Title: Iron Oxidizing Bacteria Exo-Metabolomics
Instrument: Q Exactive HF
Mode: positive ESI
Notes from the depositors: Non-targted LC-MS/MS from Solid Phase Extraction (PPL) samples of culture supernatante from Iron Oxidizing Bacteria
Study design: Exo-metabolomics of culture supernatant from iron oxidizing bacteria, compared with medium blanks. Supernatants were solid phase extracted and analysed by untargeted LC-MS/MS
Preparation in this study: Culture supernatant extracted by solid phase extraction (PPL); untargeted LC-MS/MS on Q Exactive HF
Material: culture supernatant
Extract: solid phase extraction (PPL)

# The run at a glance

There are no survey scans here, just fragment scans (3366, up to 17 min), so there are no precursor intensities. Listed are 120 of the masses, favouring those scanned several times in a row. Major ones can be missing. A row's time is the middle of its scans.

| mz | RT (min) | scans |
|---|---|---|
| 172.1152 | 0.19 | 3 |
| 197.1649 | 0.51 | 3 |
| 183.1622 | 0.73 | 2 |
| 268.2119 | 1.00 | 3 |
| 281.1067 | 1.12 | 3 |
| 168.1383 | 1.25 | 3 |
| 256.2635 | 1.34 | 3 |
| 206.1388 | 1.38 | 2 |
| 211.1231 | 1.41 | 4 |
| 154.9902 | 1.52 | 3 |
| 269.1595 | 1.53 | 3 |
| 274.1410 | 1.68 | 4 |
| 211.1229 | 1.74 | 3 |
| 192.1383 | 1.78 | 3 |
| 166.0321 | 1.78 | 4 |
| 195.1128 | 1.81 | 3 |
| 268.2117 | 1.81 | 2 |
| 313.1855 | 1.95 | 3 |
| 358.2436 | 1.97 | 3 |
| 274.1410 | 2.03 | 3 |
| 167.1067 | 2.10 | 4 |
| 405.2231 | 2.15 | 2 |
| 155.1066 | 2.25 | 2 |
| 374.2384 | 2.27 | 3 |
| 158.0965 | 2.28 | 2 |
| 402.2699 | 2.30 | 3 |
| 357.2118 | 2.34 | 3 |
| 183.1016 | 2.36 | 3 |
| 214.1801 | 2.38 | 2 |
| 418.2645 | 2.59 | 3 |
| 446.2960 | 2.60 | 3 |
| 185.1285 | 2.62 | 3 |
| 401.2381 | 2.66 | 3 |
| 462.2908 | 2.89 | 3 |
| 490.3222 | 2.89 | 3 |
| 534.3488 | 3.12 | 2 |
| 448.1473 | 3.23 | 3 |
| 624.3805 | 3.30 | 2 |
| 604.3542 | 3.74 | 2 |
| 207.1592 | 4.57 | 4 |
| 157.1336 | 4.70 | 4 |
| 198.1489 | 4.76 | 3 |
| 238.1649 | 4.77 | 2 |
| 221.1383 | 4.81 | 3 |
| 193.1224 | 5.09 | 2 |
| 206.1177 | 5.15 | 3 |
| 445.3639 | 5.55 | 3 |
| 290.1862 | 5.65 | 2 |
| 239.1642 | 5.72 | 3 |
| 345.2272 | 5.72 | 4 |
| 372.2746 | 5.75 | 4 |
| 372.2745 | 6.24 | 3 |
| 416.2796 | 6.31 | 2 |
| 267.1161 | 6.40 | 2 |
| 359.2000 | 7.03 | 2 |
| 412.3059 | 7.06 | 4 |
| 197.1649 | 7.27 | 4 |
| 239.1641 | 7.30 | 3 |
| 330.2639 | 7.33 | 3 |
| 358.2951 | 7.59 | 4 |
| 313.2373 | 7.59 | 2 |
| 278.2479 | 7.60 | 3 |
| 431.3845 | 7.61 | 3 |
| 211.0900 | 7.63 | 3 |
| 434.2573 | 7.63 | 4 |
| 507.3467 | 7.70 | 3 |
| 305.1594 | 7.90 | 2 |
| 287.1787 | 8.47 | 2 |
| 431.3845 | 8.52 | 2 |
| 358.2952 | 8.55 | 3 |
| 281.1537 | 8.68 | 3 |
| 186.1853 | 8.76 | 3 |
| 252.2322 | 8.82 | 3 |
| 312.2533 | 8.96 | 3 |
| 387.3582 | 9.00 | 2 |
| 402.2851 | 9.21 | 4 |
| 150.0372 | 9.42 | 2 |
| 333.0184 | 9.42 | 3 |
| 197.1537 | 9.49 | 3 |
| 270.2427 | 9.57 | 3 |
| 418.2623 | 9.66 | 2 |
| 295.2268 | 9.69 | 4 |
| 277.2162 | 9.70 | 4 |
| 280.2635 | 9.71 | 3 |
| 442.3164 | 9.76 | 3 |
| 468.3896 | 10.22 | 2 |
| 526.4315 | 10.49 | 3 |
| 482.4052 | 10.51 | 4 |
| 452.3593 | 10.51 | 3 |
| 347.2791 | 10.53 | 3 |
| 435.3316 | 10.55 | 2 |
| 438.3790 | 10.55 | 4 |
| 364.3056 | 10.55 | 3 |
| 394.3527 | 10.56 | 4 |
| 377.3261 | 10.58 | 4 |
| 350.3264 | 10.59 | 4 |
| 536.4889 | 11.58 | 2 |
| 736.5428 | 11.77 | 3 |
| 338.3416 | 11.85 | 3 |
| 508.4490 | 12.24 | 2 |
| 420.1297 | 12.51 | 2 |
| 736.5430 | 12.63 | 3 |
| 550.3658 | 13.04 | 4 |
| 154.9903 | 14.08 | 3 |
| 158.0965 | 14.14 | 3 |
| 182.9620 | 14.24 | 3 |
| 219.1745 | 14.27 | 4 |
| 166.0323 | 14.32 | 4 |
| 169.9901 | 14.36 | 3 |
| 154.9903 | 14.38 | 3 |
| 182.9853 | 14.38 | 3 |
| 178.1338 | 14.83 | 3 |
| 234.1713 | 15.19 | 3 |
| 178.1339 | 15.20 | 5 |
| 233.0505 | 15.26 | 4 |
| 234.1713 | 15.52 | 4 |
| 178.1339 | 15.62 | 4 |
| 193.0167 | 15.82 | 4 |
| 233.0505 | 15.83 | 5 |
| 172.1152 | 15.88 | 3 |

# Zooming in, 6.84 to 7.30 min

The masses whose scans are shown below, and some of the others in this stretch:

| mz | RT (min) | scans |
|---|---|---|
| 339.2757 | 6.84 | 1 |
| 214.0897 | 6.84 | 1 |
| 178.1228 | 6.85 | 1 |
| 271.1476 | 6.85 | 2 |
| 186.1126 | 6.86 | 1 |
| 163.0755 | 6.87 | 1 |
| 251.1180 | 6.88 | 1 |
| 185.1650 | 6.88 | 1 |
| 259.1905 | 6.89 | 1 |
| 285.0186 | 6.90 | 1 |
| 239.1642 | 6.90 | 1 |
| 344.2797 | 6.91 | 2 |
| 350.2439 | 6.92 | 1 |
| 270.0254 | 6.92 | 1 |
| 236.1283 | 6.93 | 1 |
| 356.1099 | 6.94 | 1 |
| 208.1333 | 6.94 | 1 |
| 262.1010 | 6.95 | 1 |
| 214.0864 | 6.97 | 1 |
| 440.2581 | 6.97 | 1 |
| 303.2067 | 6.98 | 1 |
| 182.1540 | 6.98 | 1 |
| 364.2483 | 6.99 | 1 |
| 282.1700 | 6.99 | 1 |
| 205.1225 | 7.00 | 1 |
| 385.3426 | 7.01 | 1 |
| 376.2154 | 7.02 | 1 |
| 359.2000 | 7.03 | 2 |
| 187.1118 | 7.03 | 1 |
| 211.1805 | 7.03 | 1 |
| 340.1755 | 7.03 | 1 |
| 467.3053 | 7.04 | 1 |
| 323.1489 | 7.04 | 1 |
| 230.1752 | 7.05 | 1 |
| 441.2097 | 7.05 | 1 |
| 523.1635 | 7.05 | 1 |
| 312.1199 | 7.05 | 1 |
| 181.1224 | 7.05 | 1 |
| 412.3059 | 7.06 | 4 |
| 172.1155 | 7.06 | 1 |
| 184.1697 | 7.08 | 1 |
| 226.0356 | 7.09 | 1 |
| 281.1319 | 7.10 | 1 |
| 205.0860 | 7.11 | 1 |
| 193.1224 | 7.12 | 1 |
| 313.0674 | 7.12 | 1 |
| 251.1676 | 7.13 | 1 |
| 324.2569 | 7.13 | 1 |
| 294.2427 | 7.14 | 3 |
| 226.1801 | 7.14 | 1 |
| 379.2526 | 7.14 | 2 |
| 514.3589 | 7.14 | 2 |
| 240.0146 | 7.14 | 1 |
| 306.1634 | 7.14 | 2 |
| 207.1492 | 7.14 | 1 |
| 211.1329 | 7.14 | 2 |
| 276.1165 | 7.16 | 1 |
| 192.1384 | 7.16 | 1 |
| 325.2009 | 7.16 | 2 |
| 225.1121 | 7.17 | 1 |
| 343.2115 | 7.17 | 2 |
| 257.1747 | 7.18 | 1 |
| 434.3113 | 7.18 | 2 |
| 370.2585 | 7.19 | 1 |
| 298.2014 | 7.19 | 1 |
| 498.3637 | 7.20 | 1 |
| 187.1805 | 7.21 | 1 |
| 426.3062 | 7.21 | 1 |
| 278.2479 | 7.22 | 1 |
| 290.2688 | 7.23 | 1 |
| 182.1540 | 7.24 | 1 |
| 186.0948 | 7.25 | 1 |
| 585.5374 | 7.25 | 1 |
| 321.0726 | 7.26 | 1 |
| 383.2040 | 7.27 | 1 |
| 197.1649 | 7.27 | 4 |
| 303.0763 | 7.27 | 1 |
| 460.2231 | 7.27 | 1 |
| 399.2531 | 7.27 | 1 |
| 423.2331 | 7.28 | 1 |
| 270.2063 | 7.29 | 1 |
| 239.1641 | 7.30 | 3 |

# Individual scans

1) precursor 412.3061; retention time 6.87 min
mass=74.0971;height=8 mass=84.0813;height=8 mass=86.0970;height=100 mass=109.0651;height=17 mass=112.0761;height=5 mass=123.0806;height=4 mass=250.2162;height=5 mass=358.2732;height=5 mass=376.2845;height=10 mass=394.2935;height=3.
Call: C23H42NO5+; most likely C23H41NO5 as [M+H]+. No structure assigned.
Annotated peaks: 74.0971: C4H12N+ | 84.0813: C5H10N+ | 86.0970: C5H12N+ | 109.0651: C7H9O+ | 112.0761: C6H10NO+ | 123.0806: C8H11O+

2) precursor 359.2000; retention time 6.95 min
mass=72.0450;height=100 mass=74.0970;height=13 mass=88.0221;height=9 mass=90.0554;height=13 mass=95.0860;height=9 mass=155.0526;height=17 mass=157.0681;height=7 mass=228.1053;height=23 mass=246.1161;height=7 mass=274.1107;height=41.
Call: C17H31N2O4S+; most likely C17H30N2O4S as [M+H]+. No structure assigned.
Annotated peaks: 72.0450: C3H6NO+ | 74.0970: C4H12N+ | 88.0221: C3H6NS+ | 90.0554: C3H8NO2+ | 95.0860: C7H11+ | 155.0526: C8H11OS+ | 157.0681: C8H13OS+ | 228.1053: C11H18NO2S+ | 246.1161: C11H20NO3S+ | 274.1107: C12H20NO4S+

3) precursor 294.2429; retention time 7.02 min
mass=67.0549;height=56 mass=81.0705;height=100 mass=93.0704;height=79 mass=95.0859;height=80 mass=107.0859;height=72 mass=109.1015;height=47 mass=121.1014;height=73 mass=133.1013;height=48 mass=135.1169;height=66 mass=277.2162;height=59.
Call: Ion formula C18H32NO2+; adduct and structure open.
Annotated peaks: 67.0549: C5H7+ | 81.0705: C6H9+ | 93.0704: C7H9+ | 95.0859: C7H11+ | 107.0859: C8H11+ | 109.1015: C8H13+ | 121.1014: C9H13+ | 133.1013: C10H13+ | 135.1169: C10H15+ | 277.2162: C18H29O2+

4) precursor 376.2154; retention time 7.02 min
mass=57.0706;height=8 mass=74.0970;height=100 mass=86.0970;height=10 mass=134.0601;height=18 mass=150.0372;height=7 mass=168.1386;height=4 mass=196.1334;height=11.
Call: Formula candidates: C18H34NO5S+, score 0.79. The first would be C18H33NO5S as [M+H]+. Under C18H34NO5S+: assigned ions: 196.1334 C11H18NO2+, 150.0372 C8H8NS+, 134.0601 C8H8NO+, 86.0970 C5H12N+, 74.0970 C4H12N+, 57.0706 C4H9+.

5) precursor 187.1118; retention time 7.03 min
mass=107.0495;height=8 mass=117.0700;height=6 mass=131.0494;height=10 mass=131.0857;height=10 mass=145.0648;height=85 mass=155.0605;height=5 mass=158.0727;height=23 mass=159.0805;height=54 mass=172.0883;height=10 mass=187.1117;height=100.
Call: Ion formula C13H15O+; adduct and structure open.
Annotated peaks: 107.0495: C7H7O+ | 117.0700: C9H9+ | 131.0494: C9H7O+ | 131.0857: C10H11+ | 145.0648: C10H9O+ | 158.0727: C11H10O+• | 159.0805: C11H11O+ | 172.0883: C12H12O+• | 187.1117: C13H15O+ precursor

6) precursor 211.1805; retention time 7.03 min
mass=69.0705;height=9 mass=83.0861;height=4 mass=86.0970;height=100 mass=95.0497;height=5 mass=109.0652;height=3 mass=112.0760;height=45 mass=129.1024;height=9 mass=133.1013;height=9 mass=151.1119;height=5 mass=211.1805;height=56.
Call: Likely N-cyclohexylpiperidine-1-carboxamide, O=C(NC1CCCCC1)N1CCCCC1 (C12H22N2O, [M+H]+).
Candidates for C12H22N2O [M+H]+, with the chance of each: 0.71 N-cyclohexylpiperidine-1-carboxamide, O=C(NC1CCCCC1)N1CCCCC1 | 0.29 not listed
Annotated peaks: 69.0705: C5H9+ | 83.0861: C6H11+ (piece *C1CCCCC1) | 86.0970: C5H12N+ (piece *N1CCCCC1) | 95.0497: C6H7O+ | 112.0760: C6H10NO+ (piece *C(=O)N1CCCCC1) | 129.1024: C6H13N2O+ (piece *NC(=O)N1CCCCC1) | 133.1013: C10H13+ | 151.1119: C10H15O+ | 211.1805: C12H23N2O+ precursor

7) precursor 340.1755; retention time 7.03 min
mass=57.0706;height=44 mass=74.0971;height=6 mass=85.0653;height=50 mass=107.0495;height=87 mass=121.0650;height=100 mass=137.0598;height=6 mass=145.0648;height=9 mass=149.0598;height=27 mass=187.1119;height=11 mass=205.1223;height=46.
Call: Ion formula C17H26NO6+; adduct and structure open.
Annotated peaks: 57.0706: C4H9+ | 74.0971: C4H12N+ | 85.0653: C5H9O+ | 107.0495: C7H7O+ | 121.0650: C8H9O+ | 137.0598: C8H9O2+ | 145.0648: C10H9O+ | 149.0598: C9H9O2+ | 187.1119: C13H15O+ | 205.1223: C13H17O2+

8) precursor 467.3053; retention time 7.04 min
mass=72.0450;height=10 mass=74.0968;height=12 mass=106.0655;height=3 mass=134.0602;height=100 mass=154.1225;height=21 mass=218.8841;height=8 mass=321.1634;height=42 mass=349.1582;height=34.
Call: By mass alone: 74.0968 C4H12N+, 72.0450 C3H6NO+. Formula candidates: C24H43N4O3S+, score 0.09.

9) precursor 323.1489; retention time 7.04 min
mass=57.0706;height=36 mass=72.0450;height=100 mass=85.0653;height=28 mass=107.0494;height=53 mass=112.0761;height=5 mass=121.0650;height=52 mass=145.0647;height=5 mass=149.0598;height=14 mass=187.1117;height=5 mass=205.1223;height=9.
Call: C17H23O6+; most likely C17H22O6 as [M+H]+. No structure assigned.
Annotated peaks: 57.0706: C4H9+ | 85.0653: C5H9O+ | 107.0494: C7H7O+ | 121.0650: C8H9O+ | 145.0647: C10H9O+ | 149.0598: C9H9O2+ | 187.1117: C13H15O+ | 205.1223: C13H17O2+

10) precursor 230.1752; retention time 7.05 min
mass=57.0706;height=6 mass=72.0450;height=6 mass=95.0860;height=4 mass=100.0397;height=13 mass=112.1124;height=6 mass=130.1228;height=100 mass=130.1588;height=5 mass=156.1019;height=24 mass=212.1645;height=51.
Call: [M+H]+ of C12H23NO3. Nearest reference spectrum Icaridin, CCC(C)OC(=O)N1CCCCC1CCO; the fit is partial, so an isomer is as likely.
Annotated peaks: 95.0860: C7H11+ | 112.1124: C7H14N+ | 130.1228: C7H16NO+ | 156.1019: C8H14NO2+

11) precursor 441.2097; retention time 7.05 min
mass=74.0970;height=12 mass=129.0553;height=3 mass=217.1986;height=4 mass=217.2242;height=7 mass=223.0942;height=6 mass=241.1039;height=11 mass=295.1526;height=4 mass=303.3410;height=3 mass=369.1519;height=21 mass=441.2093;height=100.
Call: Losses from the precursor: C6H10O4 to 295.1526. By mass alone: 129.0553 C6H9O3+, 74.0970 C4H12N+.

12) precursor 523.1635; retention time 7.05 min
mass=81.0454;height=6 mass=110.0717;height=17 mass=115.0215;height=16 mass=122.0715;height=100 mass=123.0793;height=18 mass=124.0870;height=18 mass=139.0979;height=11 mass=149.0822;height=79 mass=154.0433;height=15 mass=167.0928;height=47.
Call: By mass alone: 167.0928 C7H11N4O+, 149.0822 C7H9N4+, 139.0979 C6H11N4+, 124.0870 C6H10N3+, 122.0715 C6H8N3+, 110.0717 C5H8N3+, 81.0454 C4H5N2+.

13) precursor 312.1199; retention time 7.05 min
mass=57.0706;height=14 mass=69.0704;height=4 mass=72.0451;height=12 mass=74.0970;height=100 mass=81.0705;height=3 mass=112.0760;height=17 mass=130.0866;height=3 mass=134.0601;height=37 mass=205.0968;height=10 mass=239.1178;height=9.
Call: By mass alone: 134.0601 C8H8NO+, 112.0760 C6H10NO+, 74.0970 C4H12N+, 72.0451 C3H6NO+.

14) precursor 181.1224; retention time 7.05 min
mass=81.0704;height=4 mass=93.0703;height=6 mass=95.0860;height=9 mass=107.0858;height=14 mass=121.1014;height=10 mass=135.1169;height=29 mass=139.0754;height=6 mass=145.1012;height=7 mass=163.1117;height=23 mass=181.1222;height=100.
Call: [M+H]+ of Dihydroactinidiolide (C11H16O2); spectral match. CC1(C)CCCC2(C)OC(=O)C=C12.
Annotated peaks: 81.0704: C6H9+ | 93.0703: C7H9+ | 95.0860: C7H11+ | 107.0858: C8H11+ | 121.1014: C9H13+ | 135.1169: C10H15+ | 139.0754: C8H11O2+ | 145.1012: C11H13+ | 163.1117: C11H15O+ | 181.1222: C11H17O2+ precursor

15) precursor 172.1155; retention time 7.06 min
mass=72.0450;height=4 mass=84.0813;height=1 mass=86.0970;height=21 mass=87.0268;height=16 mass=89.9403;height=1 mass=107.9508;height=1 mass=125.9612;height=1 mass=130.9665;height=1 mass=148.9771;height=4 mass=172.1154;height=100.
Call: Best ion formula, uncertain: C9H18NS+.
Annotated peaks: 84.0813: C5H10N+ | 86.0970: C5H12N+ | 87.0268: C4H7S+ | 172.1154: C9H18NS+ precursor

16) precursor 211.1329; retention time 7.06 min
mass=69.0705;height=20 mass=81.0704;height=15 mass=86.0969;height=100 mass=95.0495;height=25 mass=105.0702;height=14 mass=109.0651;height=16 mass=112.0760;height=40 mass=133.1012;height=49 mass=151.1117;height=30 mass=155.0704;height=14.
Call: Losses from the precursor: C4H8 to 155.0704, C2H4O2 to 151.1117. By mass alone: 155.0704 C8H11O3+, 151.1117 C10H15O+, 133.1012 C10H13+, 109.0651 C7H9O+, 105.0702 C8H9+, 95.0495 C6H7O+, 86.0969 C5H12N+, 81.0704 C6H9+, 69.0705 C5H9+.

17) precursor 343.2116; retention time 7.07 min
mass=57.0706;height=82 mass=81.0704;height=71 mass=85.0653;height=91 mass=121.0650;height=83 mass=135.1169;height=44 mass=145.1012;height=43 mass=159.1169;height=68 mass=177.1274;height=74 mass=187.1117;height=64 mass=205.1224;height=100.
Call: C18H31O6+; most likely C18H30O6 as [M+H]+. No structure assigned.
Annotated peaks: 57.0706: C4H9+ | 81.0704: C6H9+ | 85.0653: C5H9O+ | 121.0650: C8H9O+ | 135.1169: C10H15+ | 145.1012: C11H13+ | 159.1169: C12H15+ | 177.1274: C12H17O+ | 187.1117: C13H15O+

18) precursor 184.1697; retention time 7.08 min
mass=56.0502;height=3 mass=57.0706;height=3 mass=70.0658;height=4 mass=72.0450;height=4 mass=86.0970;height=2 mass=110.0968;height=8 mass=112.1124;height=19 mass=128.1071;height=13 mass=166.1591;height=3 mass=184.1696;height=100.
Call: Ion formula C11H22NO+; adduct and structure open.
Annotated peaks: 56.0502: C3H6N+ | 57.0706: C4H9+ | 70.0658: C4H8N+ | 72.0450: C3H6NO+ | 86.0970: C5H12N+ | 110.0968: C7H12N+ | 112.1124: C7H14N+ | 128.1071: C7H14NO+ | 166.1591: C11H20N+ | 184.1696: C11H22NO+ precursor

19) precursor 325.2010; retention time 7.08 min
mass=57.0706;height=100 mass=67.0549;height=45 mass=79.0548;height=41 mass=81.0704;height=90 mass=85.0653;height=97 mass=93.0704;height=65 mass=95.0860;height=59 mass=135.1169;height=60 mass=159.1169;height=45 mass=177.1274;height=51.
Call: Comes out with scan 17, and together they fit one molecule, C18H30O6, as [M+H]+ there and [M+H-H2O]+ here. The ion is then C18H29O5+.
Annotated peaks: 57.0706: C4H9+ | 67.0549: C5H7+ | 79.0548: C6H7+ | 81.0704: C6H9+ | 85.0653: C5H9O+ | 93.0704: C7H9+ | 95.0860: C7H11+ | 135.1169: C10H15+ | 159.1169: C12H15+ | 177.1274: C12H17O+

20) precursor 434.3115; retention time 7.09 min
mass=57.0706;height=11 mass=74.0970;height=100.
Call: Best ion formula, uncertain: C22H44NO7+.
Annotated peaks: 57.0706: C4H9+ | 74.0970: C4H12N+

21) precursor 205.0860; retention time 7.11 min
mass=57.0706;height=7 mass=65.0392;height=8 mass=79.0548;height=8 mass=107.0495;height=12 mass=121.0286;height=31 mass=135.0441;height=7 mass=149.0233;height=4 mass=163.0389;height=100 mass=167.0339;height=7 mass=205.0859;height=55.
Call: Ion formula C12H13O3+; adduct and structure open.
Annotated peaks: 57.0706: C4H9+ | 65.0392: C5H5+ | 79.0548: C6H7+ | 107.0495: C7H7O+ | 121.0286: C7H5O2+ | 135.0441: C8H7O2+ | 163.0389: C9H7O3+ | 205.0859: C12H13O3+ precursor

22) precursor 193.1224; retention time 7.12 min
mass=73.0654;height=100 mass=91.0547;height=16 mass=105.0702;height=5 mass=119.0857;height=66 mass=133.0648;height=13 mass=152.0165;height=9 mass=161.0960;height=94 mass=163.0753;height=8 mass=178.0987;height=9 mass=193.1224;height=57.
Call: Ion formula C12H17O2+; adduct and structure open.
Candidates for C12H16O2 [M+H]+, with the chance of each: 0.32 1-[4-(2-methoxypropan-2-yl)phenyl]ethanone, COC(C)(C)c1ccc(C(C)=O)cc1 | 0.68 not listed
Annotated peaks: 73.0654: C4H9O+ | 91.0547: C7H7+ | 105.0702: C8H9+ | 119.0857: C9H11+ | 133.0648: C9H9O+ | 161.0960: C11H13O+ | 163.0753: C10H11O2+ | 193.1224: C12H17O2+ precursor

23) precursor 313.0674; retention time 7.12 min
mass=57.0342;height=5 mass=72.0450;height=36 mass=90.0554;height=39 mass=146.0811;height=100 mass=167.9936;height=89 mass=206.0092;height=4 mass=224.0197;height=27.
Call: C13H17N2O3S2+; most likely C13H16N2O3S2 as [M+H]+. No structure assigned.
Annotated peaks: 57.0342: C3H5O+ | 72.0450: C3H6NO+ | 90.0554: C3H8NO2+ | 146.0811: C6H12NO3+ | 167.9936: C7H6NS2+ | 206.0092: C10H8NS2+ | 224.0197: C10H10NOS2+

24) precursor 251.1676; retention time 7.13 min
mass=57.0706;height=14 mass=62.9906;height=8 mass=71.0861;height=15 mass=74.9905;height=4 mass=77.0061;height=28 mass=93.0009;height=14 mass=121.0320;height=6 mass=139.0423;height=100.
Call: Ion formula C12H27O3S+; adduct and structure open.
Annotated peaks: 57.0706: C4H9+ | 62.9906: CH3OS+ | 71.0861: C5H11+ | 74.9905: C2H3OS+ | 77.0061: C2H5OS+ | 93.0009: C2H5O2S+ | 121.0320: C4H9O2S+ | 139.0423: C4H11O3S+

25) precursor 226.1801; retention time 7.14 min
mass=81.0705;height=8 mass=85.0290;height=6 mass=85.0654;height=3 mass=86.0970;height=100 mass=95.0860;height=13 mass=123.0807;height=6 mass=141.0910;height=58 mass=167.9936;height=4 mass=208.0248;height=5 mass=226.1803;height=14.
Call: C13H24NO2+; most likely C13H23NO2 as [M+H]+. No structure assigned.
Annotated peaks: 81.0705: C6H9+ | 85.0290: C4H5O2+ | 86.0970: C5H12N+ | 95.0860: C7H11+ | 123.0807: C8H11O+ | 141.0910: C8H13O2+ | 226.1803: C13H24NO2+ precursor

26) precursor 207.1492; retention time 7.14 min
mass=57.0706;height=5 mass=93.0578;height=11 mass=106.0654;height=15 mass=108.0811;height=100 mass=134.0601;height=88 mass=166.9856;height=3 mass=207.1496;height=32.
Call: C12H19N2O+; most likely C12H18N2O as [M+H]+. No structure assigned.
Candidates for C12H18N2O [M+H]+, with the chance of each: 0.07 1-methyl-3-(2-methylpropyl)-1-phenylurea, CC(C)CNC(=O)N(C)c1ccccc1 | 0.06 3-butyl-1-methyl-1-phenylurea, CCCCNC(=O)N(C)c1ccccc1 | 0.87 not listed
Annotated peaks: 57.0706: C4H9+ | 93.0578: C6H7N+• | 106.0654: C7H8N+ | 108.0811: C7H10N+ | 134.0601: C8H8NO+ | 207.1496: C12H19N2O+ precursor

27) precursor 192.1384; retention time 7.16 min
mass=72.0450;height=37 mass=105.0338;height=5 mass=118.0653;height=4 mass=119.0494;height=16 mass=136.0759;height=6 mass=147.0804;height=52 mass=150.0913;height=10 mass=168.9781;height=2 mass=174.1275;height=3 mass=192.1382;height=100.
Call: C12H18NO+; most likely C12H17NO as [M+H]+. No structure assigned.
Annotated peaks: 72.0450: C3H6NO+ | 105.0338: C7H5O+ | 118.0653: C8H8N+ | 119.0494: C8H7O+ | 136.0759: C8H10NO+ | 147.0804: C10H11O+ | 150.0913: C9H12NO+ | 174.1275: C12H16N+ | 192.1382: C12H18NO+ precursor

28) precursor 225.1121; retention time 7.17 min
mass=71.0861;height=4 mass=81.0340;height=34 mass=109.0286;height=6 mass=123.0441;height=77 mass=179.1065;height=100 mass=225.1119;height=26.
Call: C12H17O4+; most likely C12H16O4 as [M+H]+. No structure assigned.
Annotated peaks: 71.0861: C5H11+ | 81.0340: C5H5O+ | 109.0286: C6H5O2+ | 123.0441: C7H7O2+ | 179.1065: C11H15O2+ | 225.1119: C12H17O4+ precursor

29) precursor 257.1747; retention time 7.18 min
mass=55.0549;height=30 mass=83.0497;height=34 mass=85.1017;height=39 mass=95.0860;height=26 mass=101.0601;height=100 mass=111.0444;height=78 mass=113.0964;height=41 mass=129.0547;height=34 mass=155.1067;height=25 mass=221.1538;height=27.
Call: Ion formula C14H25O4+; adduct and structure open.
Annotated peaks: 55.0549: C4H7+ | 83.0497: C5H7O+ | 85.1017: C6H13+ | 95.0860: C7H11+ | 101.0601: C5H9O2+ | 111.0444: C6H7O2+ | 113.0964: C7H13O+ | 129.0547: C6H9O3+ | 155.1067: C9H15O2+ | 221.1538: C14H21O2+

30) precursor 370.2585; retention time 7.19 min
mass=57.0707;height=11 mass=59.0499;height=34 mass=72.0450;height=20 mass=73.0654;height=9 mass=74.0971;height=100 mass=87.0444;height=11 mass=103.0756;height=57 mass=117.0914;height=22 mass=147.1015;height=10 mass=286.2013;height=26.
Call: Ion formula C20H36NO5+; adduct and structure open.
Annotated peaks: 57.0707: C4H9+ | 59.0499: C3H7O+ | 72.0450: C3H6NO+ | 73.0654: C4H9O+ | 74.0971: C4H12N+ | 87.0444: C4H7O2+ | 103.0756: C5H11O2+ | 117.0914: C6H13O2+ | 147.1015: C7H15O3+ | 286.2013: C15H28NO4+

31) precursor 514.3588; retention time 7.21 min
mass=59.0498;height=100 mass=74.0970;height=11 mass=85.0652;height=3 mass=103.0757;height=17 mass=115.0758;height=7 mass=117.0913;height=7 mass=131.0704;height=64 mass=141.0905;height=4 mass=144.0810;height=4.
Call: C24H52NO10+; most likely C24H48O10 as [M+NH4]+. No structure assigned.
Candidates for C24H48O10 [M+NH4]+, with the chance of each: 0.16 CC(O)COC(C)COC(C)COC(C)COC(C)COC(C)COC(C)COC(C)C(=O)O (in silico) | 0.08 CC(O)COC(C)COC(C)COC(C)C(=O)OC(C)COC(C)COC(C)COC(C)CO | 0.04 CC(O)COC(C)COC(C)COC(C)COC(C)COC(C)COC(C)COCCC(=O)O | 0.72 not listed
Annotated peaks: 59.0498: C3H7O+ | 103.0757: C5H11O2+ | 115.0758: C6H11O2+ | 117.0913: C6H13O2+ | 131.0704: C6H11O3+

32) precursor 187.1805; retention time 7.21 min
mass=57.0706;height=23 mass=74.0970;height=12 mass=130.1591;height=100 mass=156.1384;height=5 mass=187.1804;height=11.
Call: C10H23N2O+; most likely C10H22N2O as [M+H]+. No structure assigned.
Candidates for C10H22N2O [M+H]+, with the chance of each: 0.31 1,1-dibutyl-3-methylurea, CCCCN(CCCC)C(=O)NC | 0.69 not listed
Annotated peaks: 57.0706: C4H9+ | 74.0970: C4H12N+ | 130.1591: C8H20N+ | 156.1384: C9H18NO+ | 187.1804: C10H23N2O+ precursor

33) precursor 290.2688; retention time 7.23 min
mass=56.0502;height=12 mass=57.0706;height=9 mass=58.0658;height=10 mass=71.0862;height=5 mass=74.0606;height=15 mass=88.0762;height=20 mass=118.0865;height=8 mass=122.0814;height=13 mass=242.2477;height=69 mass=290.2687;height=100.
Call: C16H36NO3+; most likely C16H35NO3 as [M+H]+. No structure assigned. Likely class: Organonitrogen compounds.
Candidates for C16H35NO3 [M+H]+, with the chance of each: 0.49 N,N-bis(2-hydroxyethyl)dodecan-1-amine oxide, CCCCCCCCCCCC[N+]([O-])(CCO)CCO | 0.51 not listed
Annotated peaks: 56.0502: C3H6N+ | 57.0706: C4H9+ | 58.0658: C3H8N+ | 71.0862: C5H11+ | 74.0606: C3H8NO+ | 88.0762: C4H10NO+ | 118.0865: C5H12NO2+ | 122.0814: C4H12NO3+ | 242.2477: C15H32NO+ | 290.2687: C16H36NO3+ precursor

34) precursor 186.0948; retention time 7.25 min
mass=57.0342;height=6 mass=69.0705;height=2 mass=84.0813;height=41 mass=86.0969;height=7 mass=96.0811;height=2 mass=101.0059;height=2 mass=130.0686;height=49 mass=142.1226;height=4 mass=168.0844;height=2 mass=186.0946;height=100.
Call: Ion formula C9H16NOS+; adduct and structure open.
Annotated peaks: 57.0342: C3H5O+ | 84.0813: C5H10N+ | 86.0969: C5H12N+ | 130.0686: C6H12NS+ | 142.1226: C8H16NO+ | 186.0946: C9H16NOS+ precursor

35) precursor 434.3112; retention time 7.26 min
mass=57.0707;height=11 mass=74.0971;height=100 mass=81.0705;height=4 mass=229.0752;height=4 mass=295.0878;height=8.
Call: Best ion formula, uncertain: C22H44NO7+.
Annotated peaks: 57.0707: C4H9+ | 74.0971: C4H12N+ | 81.0705: C6H9+

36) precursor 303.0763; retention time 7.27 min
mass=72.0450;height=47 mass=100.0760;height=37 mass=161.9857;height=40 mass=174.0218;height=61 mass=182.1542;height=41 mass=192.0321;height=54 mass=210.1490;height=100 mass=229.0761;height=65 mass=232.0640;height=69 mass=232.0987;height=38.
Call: Losses from the precursor: C2H2O3 to 229.0761. By mass alone: 100.0760 C5H10NO+, 72.0450 C3H6NO+.

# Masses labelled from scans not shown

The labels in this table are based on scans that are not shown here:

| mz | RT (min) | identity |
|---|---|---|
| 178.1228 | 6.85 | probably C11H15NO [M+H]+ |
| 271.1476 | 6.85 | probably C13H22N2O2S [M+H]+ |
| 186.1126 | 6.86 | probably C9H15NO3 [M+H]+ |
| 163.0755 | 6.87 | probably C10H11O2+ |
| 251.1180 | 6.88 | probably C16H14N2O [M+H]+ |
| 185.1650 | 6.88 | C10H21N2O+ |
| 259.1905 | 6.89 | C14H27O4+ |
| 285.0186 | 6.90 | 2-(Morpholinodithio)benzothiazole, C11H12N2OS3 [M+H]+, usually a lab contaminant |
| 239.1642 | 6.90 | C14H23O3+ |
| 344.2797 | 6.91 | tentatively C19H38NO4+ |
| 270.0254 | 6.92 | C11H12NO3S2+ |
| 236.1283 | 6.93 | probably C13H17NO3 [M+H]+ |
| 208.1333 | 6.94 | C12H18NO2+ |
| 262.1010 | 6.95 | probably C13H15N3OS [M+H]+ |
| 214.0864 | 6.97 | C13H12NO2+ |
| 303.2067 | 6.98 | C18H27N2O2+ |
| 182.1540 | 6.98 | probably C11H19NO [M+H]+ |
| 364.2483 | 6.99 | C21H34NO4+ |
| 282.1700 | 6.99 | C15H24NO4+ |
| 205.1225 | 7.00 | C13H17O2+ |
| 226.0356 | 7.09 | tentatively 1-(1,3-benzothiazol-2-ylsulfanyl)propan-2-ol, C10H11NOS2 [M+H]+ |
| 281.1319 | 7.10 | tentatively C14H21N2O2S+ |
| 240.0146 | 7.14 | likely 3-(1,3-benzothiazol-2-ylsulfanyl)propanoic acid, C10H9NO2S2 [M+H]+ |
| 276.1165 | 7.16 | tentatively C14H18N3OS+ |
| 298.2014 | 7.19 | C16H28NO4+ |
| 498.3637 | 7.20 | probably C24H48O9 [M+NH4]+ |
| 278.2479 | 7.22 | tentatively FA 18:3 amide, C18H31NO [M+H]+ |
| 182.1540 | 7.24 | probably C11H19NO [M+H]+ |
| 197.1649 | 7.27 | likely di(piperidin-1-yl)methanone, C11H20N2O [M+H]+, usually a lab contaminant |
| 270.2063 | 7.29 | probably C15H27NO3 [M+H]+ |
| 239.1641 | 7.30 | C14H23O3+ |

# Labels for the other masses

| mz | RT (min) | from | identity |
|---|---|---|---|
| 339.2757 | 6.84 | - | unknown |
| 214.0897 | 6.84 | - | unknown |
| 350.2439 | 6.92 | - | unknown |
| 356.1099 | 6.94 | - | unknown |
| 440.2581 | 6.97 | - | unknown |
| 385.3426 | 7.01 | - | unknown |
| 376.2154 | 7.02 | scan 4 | unknown |
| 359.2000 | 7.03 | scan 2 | probably C17H30N2O4S [M+H]+ |
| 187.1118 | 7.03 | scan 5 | C13H15O+ |
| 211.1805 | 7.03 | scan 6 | likely N-cyclohexylpiperidine-1-carboxamide, C12H22N2O [M+H]+, usually a lab contaminant |
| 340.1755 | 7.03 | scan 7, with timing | probably [M+NH4]+ of the molecule that gives 323.1489 (C17H22O6) |
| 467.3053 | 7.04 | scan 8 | unknown |
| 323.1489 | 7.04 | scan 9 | probably C17H22O6 [M+H]+ |
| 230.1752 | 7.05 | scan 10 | tentatively Icaridin or an isomer, C12H23NO3 [M+H]+ |
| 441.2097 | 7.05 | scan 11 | unknown |
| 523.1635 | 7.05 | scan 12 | unknown |
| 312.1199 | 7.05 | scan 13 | unknown |
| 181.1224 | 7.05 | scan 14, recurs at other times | putatively Dihydroactinidiolide, C11H16O2 [M+H]+ (perhaps background, or a peak's tail) |
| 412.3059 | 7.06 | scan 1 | probably C23H41NO5 [M+H]+ |
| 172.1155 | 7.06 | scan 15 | tentatively C9H18NS+ |
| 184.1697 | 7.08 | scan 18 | C11H22NO+ |
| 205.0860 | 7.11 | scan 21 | C12H13O3+ |
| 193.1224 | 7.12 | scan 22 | C12H17O2+ |
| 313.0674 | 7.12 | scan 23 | probably C13H16N2O3S2 [M+H]+ |
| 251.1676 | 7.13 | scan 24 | C12H27O3S+ |
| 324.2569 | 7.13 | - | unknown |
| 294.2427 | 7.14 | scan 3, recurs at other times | C18H32NO2+ (perhaps background, or a peak's tail) |
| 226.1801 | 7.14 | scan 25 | probably C13H23NO2 [M+H]+ |
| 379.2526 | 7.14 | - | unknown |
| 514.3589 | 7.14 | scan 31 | probably C24H48O10 [M+NH4]+ |
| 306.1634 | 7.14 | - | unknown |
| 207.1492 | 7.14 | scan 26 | probably C12H18N2O [M+H]+ |
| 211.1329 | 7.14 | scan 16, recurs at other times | unknown (perhaps background, or a peak's tail) |
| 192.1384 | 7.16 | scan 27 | probably C12H17NO [M+H]+ |
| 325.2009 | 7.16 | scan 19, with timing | probably [M+H-H2O]+ of the molecule that gives 343.2115 (C18H30O6) |
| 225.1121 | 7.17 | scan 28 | probably C12H16O4 [M+H]+ |
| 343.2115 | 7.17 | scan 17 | probably C18H30O6 [M+H]+ |
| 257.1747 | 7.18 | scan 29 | C14H25O4+ |
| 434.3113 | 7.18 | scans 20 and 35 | tentatively C22H44NO7+ |
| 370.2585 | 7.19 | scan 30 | C20H36NO5+ |
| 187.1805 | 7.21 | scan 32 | probably C10H22N2O [M+H]+ |
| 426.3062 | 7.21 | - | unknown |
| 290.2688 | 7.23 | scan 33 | probably C16H35NO3 [M+H]+ |
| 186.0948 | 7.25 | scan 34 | C9H16NOS+ |
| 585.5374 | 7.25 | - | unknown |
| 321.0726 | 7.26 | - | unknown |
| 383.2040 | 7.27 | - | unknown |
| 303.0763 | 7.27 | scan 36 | unknown |
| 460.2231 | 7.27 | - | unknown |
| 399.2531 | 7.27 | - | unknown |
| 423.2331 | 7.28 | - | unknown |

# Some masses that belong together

- At 7.04 min, 2 masses probably come from one molecule, C17H22O6: 323.1489 [M+H]+ and 340.1755 [M+NH4]+.
- At 7.17 min, 2 masses probably come from one molecule, C18H30O6: 343.2115 [M+H]+ and 325.2009 [M+H-H2O]+.